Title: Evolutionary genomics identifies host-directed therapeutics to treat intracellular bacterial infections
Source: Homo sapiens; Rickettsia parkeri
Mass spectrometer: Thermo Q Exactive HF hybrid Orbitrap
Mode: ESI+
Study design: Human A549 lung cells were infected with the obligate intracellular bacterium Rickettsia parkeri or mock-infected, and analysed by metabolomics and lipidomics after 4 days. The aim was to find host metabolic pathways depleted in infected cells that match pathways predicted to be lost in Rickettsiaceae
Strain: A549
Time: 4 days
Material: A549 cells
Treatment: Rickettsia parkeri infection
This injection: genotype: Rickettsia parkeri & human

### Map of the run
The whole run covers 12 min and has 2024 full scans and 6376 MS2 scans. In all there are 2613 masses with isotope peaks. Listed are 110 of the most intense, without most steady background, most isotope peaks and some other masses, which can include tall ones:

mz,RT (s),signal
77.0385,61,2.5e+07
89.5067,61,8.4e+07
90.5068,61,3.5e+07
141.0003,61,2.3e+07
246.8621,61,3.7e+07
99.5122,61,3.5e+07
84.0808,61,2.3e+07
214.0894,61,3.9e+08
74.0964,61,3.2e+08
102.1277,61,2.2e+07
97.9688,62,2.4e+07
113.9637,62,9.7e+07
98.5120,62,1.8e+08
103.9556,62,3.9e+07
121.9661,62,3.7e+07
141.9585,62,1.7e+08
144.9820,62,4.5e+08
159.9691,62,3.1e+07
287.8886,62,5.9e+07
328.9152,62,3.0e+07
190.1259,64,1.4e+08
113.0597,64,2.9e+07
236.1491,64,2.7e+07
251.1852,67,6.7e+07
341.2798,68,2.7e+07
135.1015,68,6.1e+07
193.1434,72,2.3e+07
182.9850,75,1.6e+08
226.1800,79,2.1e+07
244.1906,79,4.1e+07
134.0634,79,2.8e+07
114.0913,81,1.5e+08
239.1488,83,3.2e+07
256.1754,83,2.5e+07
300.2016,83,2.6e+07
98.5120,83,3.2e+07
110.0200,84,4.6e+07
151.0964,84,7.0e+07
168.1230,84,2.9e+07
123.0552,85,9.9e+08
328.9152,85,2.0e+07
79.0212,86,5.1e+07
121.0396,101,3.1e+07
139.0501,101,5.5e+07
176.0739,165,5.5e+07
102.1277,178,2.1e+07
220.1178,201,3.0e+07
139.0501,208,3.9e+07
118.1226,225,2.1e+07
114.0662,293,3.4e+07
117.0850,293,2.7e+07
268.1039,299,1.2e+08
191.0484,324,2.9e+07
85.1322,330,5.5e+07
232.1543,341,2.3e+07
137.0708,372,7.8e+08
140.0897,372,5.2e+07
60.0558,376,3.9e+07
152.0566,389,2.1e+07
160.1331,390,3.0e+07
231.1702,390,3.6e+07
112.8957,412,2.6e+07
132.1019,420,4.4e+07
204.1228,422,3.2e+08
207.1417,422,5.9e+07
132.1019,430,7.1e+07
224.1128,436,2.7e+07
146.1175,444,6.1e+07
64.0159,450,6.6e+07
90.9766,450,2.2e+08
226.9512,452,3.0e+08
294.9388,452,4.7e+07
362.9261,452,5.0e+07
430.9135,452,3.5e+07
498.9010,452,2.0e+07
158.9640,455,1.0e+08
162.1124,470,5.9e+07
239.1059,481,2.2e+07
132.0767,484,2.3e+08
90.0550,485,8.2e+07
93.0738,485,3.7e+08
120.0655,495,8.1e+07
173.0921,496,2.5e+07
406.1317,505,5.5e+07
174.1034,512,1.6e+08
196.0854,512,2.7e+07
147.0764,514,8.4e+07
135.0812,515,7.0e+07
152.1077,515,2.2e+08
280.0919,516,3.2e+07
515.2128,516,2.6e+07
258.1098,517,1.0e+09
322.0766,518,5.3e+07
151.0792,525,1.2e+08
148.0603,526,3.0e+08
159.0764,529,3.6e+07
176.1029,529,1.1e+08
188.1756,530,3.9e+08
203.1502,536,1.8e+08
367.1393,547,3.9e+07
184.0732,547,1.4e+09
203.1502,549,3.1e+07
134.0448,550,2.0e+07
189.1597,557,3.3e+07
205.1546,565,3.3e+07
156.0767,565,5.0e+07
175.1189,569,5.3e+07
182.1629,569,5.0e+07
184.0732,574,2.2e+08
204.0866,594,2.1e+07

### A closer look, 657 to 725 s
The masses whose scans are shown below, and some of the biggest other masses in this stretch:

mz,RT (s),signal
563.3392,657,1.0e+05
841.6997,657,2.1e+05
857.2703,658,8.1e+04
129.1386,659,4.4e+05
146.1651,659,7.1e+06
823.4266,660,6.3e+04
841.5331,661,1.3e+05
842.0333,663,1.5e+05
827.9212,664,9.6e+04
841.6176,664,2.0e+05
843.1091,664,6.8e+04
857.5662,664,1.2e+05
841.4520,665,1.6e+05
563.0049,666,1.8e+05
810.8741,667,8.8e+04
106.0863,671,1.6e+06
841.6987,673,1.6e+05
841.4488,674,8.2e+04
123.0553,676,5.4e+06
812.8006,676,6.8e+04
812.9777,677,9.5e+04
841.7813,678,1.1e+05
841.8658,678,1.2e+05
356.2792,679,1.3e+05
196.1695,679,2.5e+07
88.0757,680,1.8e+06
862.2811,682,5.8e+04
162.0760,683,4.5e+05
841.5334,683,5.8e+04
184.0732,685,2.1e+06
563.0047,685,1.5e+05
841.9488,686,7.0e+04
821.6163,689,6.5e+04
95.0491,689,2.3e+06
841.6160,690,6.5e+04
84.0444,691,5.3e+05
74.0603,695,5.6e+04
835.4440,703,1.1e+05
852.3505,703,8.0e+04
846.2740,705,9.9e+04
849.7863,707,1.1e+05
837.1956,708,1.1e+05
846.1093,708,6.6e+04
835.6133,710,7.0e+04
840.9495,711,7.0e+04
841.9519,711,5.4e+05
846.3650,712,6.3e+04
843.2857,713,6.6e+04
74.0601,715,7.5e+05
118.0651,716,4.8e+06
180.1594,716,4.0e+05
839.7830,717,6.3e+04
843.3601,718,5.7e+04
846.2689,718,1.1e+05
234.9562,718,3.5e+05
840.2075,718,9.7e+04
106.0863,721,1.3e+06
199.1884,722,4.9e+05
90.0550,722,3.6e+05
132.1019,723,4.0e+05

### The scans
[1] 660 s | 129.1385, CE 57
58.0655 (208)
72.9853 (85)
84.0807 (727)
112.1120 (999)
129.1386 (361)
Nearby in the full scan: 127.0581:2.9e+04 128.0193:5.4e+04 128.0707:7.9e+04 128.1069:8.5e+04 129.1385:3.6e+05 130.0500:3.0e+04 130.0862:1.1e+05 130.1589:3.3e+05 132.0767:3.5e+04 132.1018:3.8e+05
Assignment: Ion C7H17N2+, likely [M+H]+ of C7H16N2; structure open.
Ranked candidates for C7H16N2 [M+H]+:
  3-pyrrolidin-1-ylpropan-1-amine, NCCCN1CCCC1: 23%
  none of these: 77%
Peaks:
  58.0655 C3H8N+
  84.0807 C5H10N+
  112.1120 C7H14N+
  129.1386 precursor

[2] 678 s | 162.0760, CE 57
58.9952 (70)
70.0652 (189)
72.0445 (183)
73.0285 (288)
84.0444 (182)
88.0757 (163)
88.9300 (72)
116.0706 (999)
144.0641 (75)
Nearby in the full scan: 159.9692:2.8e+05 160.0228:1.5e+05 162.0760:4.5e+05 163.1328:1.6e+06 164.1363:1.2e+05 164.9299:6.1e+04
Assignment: Ion C6H12NO4+, likely [M+H]+ of C6H11NO4; structure open.
Peaks:
  70.0652 C4H8N+
  72.0445 C3H6NO+
  73.0285 C3H5O2+
  84.0444 C4H6NO+
  88.0757 C4H10NO+
  116.0706 C5H10NO2+

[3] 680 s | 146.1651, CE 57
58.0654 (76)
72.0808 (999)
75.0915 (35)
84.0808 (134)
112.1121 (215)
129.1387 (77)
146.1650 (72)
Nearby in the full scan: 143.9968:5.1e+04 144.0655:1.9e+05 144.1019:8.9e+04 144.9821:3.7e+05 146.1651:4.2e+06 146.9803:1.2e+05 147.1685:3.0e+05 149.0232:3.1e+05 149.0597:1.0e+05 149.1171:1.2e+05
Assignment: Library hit: spermidine; C7H19N3; [M+H]+; NCCCCNCCCN.
Peaks:
  58.0654 C3H8N+
  72.0808 C4H10N+ (*CCCCN)
  75.0915 C3H11N2+
  129.1387 C7H17N2+
  146.1650 precursor

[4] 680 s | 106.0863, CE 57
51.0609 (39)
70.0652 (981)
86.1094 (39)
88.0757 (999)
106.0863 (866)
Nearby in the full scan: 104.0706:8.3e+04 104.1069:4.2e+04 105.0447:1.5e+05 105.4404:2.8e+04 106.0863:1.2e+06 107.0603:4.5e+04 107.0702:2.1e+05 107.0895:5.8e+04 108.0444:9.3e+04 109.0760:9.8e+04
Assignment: Composition C4H12NO2+; not identified further.
Ranked candidates for C4H11NO2 [M+H]+:
  Diethanolamine, OCCNCCO: 6%
  1-amino-2-methylpropane-1,2-diol, CC(C)(O)C(N)O: 6%
  1-[hydroxy(methyl)amino]propan-2-ol, CC(O)CN(C)O: 6%
  1-aminobutane-1,3-diol, CC(O)CC(N)O: 4%
  none of these: 78%
Peaks:
  70.0652 C4H8N+
  88.0757 C4H10NO+
  106.0863 precursor

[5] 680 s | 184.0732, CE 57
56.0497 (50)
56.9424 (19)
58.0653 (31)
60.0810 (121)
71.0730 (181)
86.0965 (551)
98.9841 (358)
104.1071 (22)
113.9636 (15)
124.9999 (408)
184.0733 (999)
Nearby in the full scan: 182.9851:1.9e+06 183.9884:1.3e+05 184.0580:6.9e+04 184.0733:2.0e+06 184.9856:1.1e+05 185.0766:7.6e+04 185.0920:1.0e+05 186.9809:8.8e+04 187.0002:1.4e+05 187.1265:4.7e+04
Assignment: Composition C5H15NO4P+; not identified further.
Peaks:
  56.0497 C3H6N+
  58.0653 C3H8N+
  60.0810 C3H10N+
  86.0965 C5H12N+
  98.9841 H4O4P+
  104.1071 C5H14NO+
  124.9999 C2H6O4P+
  184.0733 precursor

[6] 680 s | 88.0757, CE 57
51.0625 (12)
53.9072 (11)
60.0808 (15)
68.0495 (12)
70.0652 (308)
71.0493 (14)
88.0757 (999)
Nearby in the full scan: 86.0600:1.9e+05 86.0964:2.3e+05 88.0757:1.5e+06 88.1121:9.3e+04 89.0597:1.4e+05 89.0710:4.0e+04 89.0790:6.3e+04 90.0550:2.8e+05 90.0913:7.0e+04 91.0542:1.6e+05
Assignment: Composition C4H10NO+; not identified further.
Peaks:
  60.0808 C3H10N+
  70.0652 C4H8N+
  71.0493 C4H7O+
  88.0757 precursor

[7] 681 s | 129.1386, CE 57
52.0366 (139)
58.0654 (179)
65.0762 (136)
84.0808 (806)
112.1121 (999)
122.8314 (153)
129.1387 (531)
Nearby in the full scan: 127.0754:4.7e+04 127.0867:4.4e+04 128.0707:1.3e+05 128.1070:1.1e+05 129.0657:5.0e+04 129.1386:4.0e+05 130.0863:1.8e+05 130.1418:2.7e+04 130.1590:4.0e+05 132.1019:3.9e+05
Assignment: Appears at about the same time as scan 3, and together they fit one molecule, C7H19N3, as [M+H]+ there and [M+H-NH3]+ here. So this ion is probably C7H17N2+.
Ranked candidates for C7H16N2 [M+H]+:
  3-pyrrolidin-1-ylpropan-1-amine, NCCCN1CCCC1: 38%
  none of these: 62%
Peaks:
  58.0654 C3H8N+
  84.0808 C5H10N+
  112.1121 C7H14N+
  129.1387 precursor

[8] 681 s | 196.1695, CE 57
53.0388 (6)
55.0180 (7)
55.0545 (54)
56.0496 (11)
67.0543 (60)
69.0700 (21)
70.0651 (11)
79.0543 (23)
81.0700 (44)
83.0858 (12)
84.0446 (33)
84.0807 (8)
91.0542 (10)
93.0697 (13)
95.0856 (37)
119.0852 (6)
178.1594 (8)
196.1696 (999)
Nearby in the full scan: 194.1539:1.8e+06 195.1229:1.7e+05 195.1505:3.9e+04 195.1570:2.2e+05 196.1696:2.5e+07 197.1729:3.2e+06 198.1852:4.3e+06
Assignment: Ion C12H22NO+, likely [M+H]+ of C12H21NO; structure open.
Ranked candidates for C12H21NO [M+H]+:
  5-[(E)-oct-1-enyl]pyrrolidin-2-one, CCCCCCC=CC1CCC(=O)N1: 17%
  none of these: 83%
Peaks:
  53.0388 C4H5+
  55.0180 C3H3O+
  55.0545 C4H7+
  56.0496 C3H6N+
  67.0543 C5H7+
  69.0700 C5H9+
  70.0651 C4H8N+
  79.0543 C6H7+
  81.0700 C6H9+
  83.0858 C6H11+
  84.0446 C4H6NO+
  84.0807 C5H10N+
  91.0542 C7H7+
  93.0697 C7H9+
  95.0856 C7H11+
  119.0852 C9H11+
  178.1594 C12H20N+
  196.1696 precursor

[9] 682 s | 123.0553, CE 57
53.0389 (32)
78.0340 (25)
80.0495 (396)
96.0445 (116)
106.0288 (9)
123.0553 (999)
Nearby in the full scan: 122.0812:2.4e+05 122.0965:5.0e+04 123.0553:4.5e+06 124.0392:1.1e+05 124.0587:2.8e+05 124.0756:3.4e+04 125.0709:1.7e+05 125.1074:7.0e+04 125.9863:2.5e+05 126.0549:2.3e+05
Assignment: [M+H]+, C6H6N2O, NC(=O)c1cccnc1, Nicotinamide [level 2].
Peaks:
  53.0389 C4H5+
  78.0340 C5H4N+
  80.0495 C5H6N+
  96.0445 C5H6NO+
  106.0288 C6H4NO+
  123.0553 precursor

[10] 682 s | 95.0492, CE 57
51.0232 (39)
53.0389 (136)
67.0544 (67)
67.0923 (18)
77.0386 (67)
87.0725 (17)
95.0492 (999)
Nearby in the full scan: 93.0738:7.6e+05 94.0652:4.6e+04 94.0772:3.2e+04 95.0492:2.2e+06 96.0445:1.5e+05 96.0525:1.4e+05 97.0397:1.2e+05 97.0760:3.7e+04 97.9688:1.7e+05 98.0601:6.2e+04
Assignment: Composition C6H7O+; not identified further.
Peaks:
  51.0232 C4H3+
  53.0389 C4H5+
  67.0544 C5H7+
  77.0386 C6H5+
  95.0492 precursor

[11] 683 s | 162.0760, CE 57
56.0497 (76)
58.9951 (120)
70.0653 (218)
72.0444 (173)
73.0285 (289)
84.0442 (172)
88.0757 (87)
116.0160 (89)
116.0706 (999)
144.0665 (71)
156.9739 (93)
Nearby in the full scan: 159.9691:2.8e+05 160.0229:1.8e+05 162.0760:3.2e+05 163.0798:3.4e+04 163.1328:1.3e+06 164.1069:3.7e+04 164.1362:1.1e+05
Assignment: Ion C6H12NO4+, likely [M+H]+ of C6H11NO4; structure open.
Peaks:
  56.0497 C3H6N+
  70.0653 C4H8N+
  72.0444 C3H6NO+
  73.0285 C3H5O2+
  84.0442 C4H6NO+
  88.0757 C4H10NO+
  116.0706 C5H10NO2+
  144.0665 C6H10NO3+

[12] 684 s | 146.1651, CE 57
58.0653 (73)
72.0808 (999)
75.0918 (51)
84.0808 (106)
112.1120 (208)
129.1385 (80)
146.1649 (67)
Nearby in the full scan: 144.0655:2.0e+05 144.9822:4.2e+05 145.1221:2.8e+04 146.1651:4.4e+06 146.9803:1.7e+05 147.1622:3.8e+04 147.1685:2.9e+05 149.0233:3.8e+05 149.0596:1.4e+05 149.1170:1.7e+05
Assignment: Putatively spermidine (C7H19N3, [M+H]+): C(CCN)NCCCCN Stereochemistry is not determined.
Peaks:
  58.0653 C3H8N+
  72.0808 C4H10N+ (*CCCCN)
  75.0918 C3H11N2+
  129.1385 C7H17N2+
  146.1649 precursor

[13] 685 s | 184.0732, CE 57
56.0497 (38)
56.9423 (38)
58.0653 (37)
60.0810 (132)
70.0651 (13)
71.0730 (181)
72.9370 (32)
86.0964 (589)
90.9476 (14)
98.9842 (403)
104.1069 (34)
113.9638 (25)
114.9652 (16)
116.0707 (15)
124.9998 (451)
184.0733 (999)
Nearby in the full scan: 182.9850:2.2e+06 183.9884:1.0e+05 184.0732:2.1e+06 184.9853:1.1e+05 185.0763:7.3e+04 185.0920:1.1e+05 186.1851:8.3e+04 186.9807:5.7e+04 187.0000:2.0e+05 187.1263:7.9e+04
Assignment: Composition C5H15NO4P+; not identified further.
Peaks:
  56.0497 C3H6N+
  58.0653 C3H8N+
  60.0810 C3H10N+
  86.0964 C5H12N+
  98.9842 H4O4P+
  104.1069 C5H14NO+
  124.9998 C2H6O4P+
  184.0733 precursor

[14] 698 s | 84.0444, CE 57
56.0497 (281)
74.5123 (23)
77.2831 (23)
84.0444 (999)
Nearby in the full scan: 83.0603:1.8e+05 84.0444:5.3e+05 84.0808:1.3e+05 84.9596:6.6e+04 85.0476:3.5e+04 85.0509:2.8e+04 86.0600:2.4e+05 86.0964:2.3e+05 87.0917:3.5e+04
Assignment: Ion C4H6NO+, likely [M+H]+ of C4H5NO; structure open. This scan alone may not settle the call.
Peaks:
  56.0497 C3H6N+
  84.0444 precursor

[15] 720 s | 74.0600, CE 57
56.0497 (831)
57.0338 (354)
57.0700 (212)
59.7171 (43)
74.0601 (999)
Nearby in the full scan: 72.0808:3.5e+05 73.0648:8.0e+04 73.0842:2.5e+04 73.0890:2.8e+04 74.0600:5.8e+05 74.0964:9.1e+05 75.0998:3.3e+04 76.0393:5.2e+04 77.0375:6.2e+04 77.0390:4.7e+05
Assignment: [M+H]+ of C3H7NO; best candidate, uncertain: Aminoacetone, CC(=O)CN. The spectrum may be mixed.
Ranked candidates for C3H7NO [M+H]+:
  Aminoacetone, CC(=O)CN: 52%
  none of these: 48%
Peaks:
  56.0497 C3H6N+
  57.0338 C3H5O+
  74.0601 precursor

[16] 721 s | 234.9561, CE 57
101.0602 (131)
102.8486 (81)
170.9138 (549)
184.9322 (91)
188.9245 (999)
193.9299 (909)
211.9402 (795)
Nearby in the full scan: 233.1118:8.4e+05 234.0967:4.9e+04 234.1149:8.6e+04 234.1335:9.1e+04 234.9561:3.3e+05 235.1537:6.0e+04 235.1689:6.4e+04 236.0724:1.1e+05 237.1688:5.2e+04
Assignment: Reads as inorganic or metal-containing ion.

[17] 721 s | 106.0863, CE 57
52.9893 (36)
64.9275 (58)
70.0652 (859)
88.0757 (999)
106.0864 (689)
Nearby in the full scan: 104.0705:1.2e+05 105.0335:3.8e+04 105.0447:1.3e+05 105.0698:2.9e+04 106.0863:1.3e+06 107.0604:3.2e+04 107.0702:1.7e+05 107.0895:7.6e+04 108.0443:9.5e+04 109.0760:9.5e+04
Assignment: [M+H]+ of C4H11NO2, probably Diethanolamine, OCCNCCO.
Ranked candidates for C4H11NO2 [M+H]+:
  Diethanolamine, OCCNCCO: 87%
  none of these: 13%
Peaks:
  70.0652 C4H8N+
  88.0757 C4H10NO+
  106.0864 precursor

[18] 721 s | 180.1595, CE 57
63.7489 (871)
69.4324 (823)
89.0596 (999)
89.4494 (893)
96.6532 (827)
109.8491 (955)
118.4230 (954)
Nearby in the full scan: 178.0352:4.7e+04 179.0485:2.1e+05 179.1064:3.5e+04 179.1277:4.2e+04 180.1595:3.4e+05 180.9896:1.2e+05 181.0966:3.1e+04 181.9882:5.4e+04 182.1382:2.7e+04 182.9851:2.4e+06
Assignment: Composition C8H22NO3+; not identified further. This scan alone may not settle the call. Some main peaks are unassigned, so the spectrum may be mixed.

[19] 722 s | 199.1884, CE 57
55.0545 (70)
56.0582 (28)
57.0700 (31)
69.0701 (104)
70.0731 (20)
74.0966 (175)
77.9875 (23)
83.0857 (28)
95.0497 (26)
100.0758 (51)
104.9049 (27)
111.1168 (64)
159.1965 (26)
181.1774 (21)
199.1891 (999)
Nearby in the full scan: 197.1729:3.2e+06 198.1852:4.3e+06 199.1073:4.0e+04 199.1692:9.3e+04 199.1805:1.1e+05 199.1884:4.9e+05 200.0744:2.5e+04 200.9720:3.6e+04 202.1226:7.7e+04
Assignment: Mass differences fit H2O to 181.1774. Small ions: 74.0966 C4H12N+. No formula scored well. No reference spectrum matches.

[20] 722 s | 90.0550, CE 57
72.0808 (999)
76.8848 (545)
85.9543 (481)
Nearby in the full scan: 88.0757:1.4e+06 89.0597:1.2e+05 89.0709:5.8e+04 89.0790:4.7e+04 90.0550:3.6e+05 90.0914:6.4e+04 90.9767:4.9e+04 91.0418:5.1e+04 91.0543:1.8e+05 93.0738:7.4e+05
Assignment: Ion formula probably C3H8NO2+. Some main peaks are unassigned, so the spectrum may be mixed.

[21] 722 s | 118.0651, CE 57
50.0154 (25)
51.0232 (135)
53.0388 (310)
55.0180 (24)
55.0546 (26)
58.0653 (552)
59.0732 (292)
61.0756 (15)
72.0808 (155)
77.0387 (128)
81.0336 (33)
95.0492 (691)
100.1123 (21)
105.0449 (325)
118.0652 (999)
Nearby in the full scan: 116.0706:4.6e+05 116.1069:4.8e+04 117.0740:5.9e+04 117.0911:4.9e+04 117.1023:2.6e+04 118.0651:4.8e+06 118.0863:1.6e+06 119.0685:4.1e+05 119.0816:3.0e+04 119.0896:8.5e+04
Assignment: Composition C8H8N+; not identified further.

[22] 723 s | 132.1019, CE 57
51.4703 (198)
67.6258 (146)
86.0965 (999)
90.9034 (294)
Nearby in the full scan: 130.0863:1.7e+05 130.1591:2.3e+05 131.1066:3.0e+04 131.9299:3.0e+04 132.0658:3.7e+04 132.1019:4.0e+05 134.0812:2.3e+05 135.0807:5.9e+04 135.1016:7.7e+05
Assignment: Ion C6H14NO2+, likely [M+H]+ of C6H13NO2; structure open. This scan alone may not settle the call.
Ranked candidates for C6H13NO2 [M+H]+:
  Isoleucine, CCC(C)C(N)C(=O)O: 27%
  Leucine, CC(C)CC(N)C(=O)O: 3%
  none of these: 70%
Peaks:
  86.0965 C5H12N+

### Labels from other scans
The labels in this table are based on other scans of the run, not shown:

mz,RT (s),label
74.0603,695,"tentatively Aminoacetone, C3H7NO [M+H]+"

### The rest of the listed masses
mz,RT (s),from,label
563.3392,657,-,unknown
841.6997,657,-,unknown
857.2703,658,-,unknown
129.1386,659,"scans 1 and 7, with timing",probably [M+H-NH3]+ of the molecule that gives 146.1651 (putatively spermidine)
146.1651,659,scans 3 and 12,"putatively spermidine, C7H19N3 [M+H]+"
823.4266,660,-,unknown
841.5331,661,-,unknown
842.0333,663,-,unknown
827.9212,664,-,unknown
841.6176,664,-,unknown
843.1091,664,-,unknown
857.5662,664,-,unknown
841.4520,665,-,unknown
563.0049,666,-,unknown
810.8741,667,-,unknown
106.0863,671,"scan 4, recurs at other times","C4H12NO2+ (perhaps background, or a peak's tail)"
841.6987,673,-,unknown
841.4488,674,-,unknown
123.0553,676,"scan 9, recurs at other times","putatively Nicotinamide, C6H6N2O [M+H]+ (perhaps background, or a peak's tail)"
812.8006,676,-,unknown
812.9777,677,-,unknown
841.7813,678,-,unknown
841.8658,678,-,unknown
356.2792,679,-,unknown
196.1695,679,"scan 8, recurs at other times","probably C12H21NO [M+H]+ (perhaps background, or a peak's tail)"
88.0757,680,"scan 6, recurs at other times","C4H10NO+ (perhaps background, or a peak's tail)"
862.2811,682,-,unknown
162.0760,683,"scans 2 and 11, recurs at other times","probably C6H11NO4 [M+H]+ (perhaps background, or a peak's tail)"
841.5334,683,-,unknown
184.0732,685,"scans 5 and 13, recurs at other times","C5H15NO4P+ (perhaps background, or a peak's tail)"
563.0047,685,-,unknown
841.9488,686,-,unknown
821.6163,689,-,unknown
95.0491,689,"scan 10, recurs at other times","C6H7O+ (perhaps background, or a peak's tail)"
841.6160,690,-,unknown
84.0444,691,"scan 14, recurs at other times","probably C4H5NO [M+H]+ (perhaps background, or a peak's tail)"
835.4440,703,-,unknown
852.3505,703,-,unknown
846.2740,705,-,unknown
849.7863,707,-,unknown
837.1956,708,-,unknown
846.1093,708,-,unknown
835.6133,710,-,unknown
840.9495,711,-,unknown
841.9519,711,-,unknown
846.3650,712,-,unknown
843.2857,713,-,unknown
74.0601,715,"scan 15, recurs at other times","tentatively Aminoacetone, C3H7NO [M+H]+ (the spectrum may be mixed) (perhaps background, or a peak's tail)"
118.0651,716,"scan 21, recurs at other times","probably C8H8N+ (perhaps background, or a peak's tail)"
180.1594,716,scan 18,probably C8H22NO3+ (the spectrum may be mixed)
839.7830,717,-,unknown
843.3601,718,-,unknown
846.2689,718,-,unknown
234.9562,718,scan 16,probably an inorganic or metal-containing ion
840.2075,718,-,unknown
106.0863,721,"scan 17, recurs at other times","likely Diethanolamine, C4H11NO2 [M+H]+, usually a lab contaminant (perhaps background, or a peak's tail)"
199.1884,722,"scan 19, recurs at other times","unknown (perhaps background, or a peak's tail)"
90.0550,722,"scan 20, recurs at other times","tentatively C3H8NO2+ (the spectrum may be mixed) (perhaps background, or a peak's tail)"
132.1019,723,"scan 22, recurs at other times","probably C6H13NO2 [M+H]+ (perhaps background, or a peak's tail)"

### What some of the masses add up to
- At 659 s, 2 masses probably come from one molecule, putatively spermidine (C7H19N3): 146.1651 [M+H]+ and 129.1386 [M+H-NH3]+.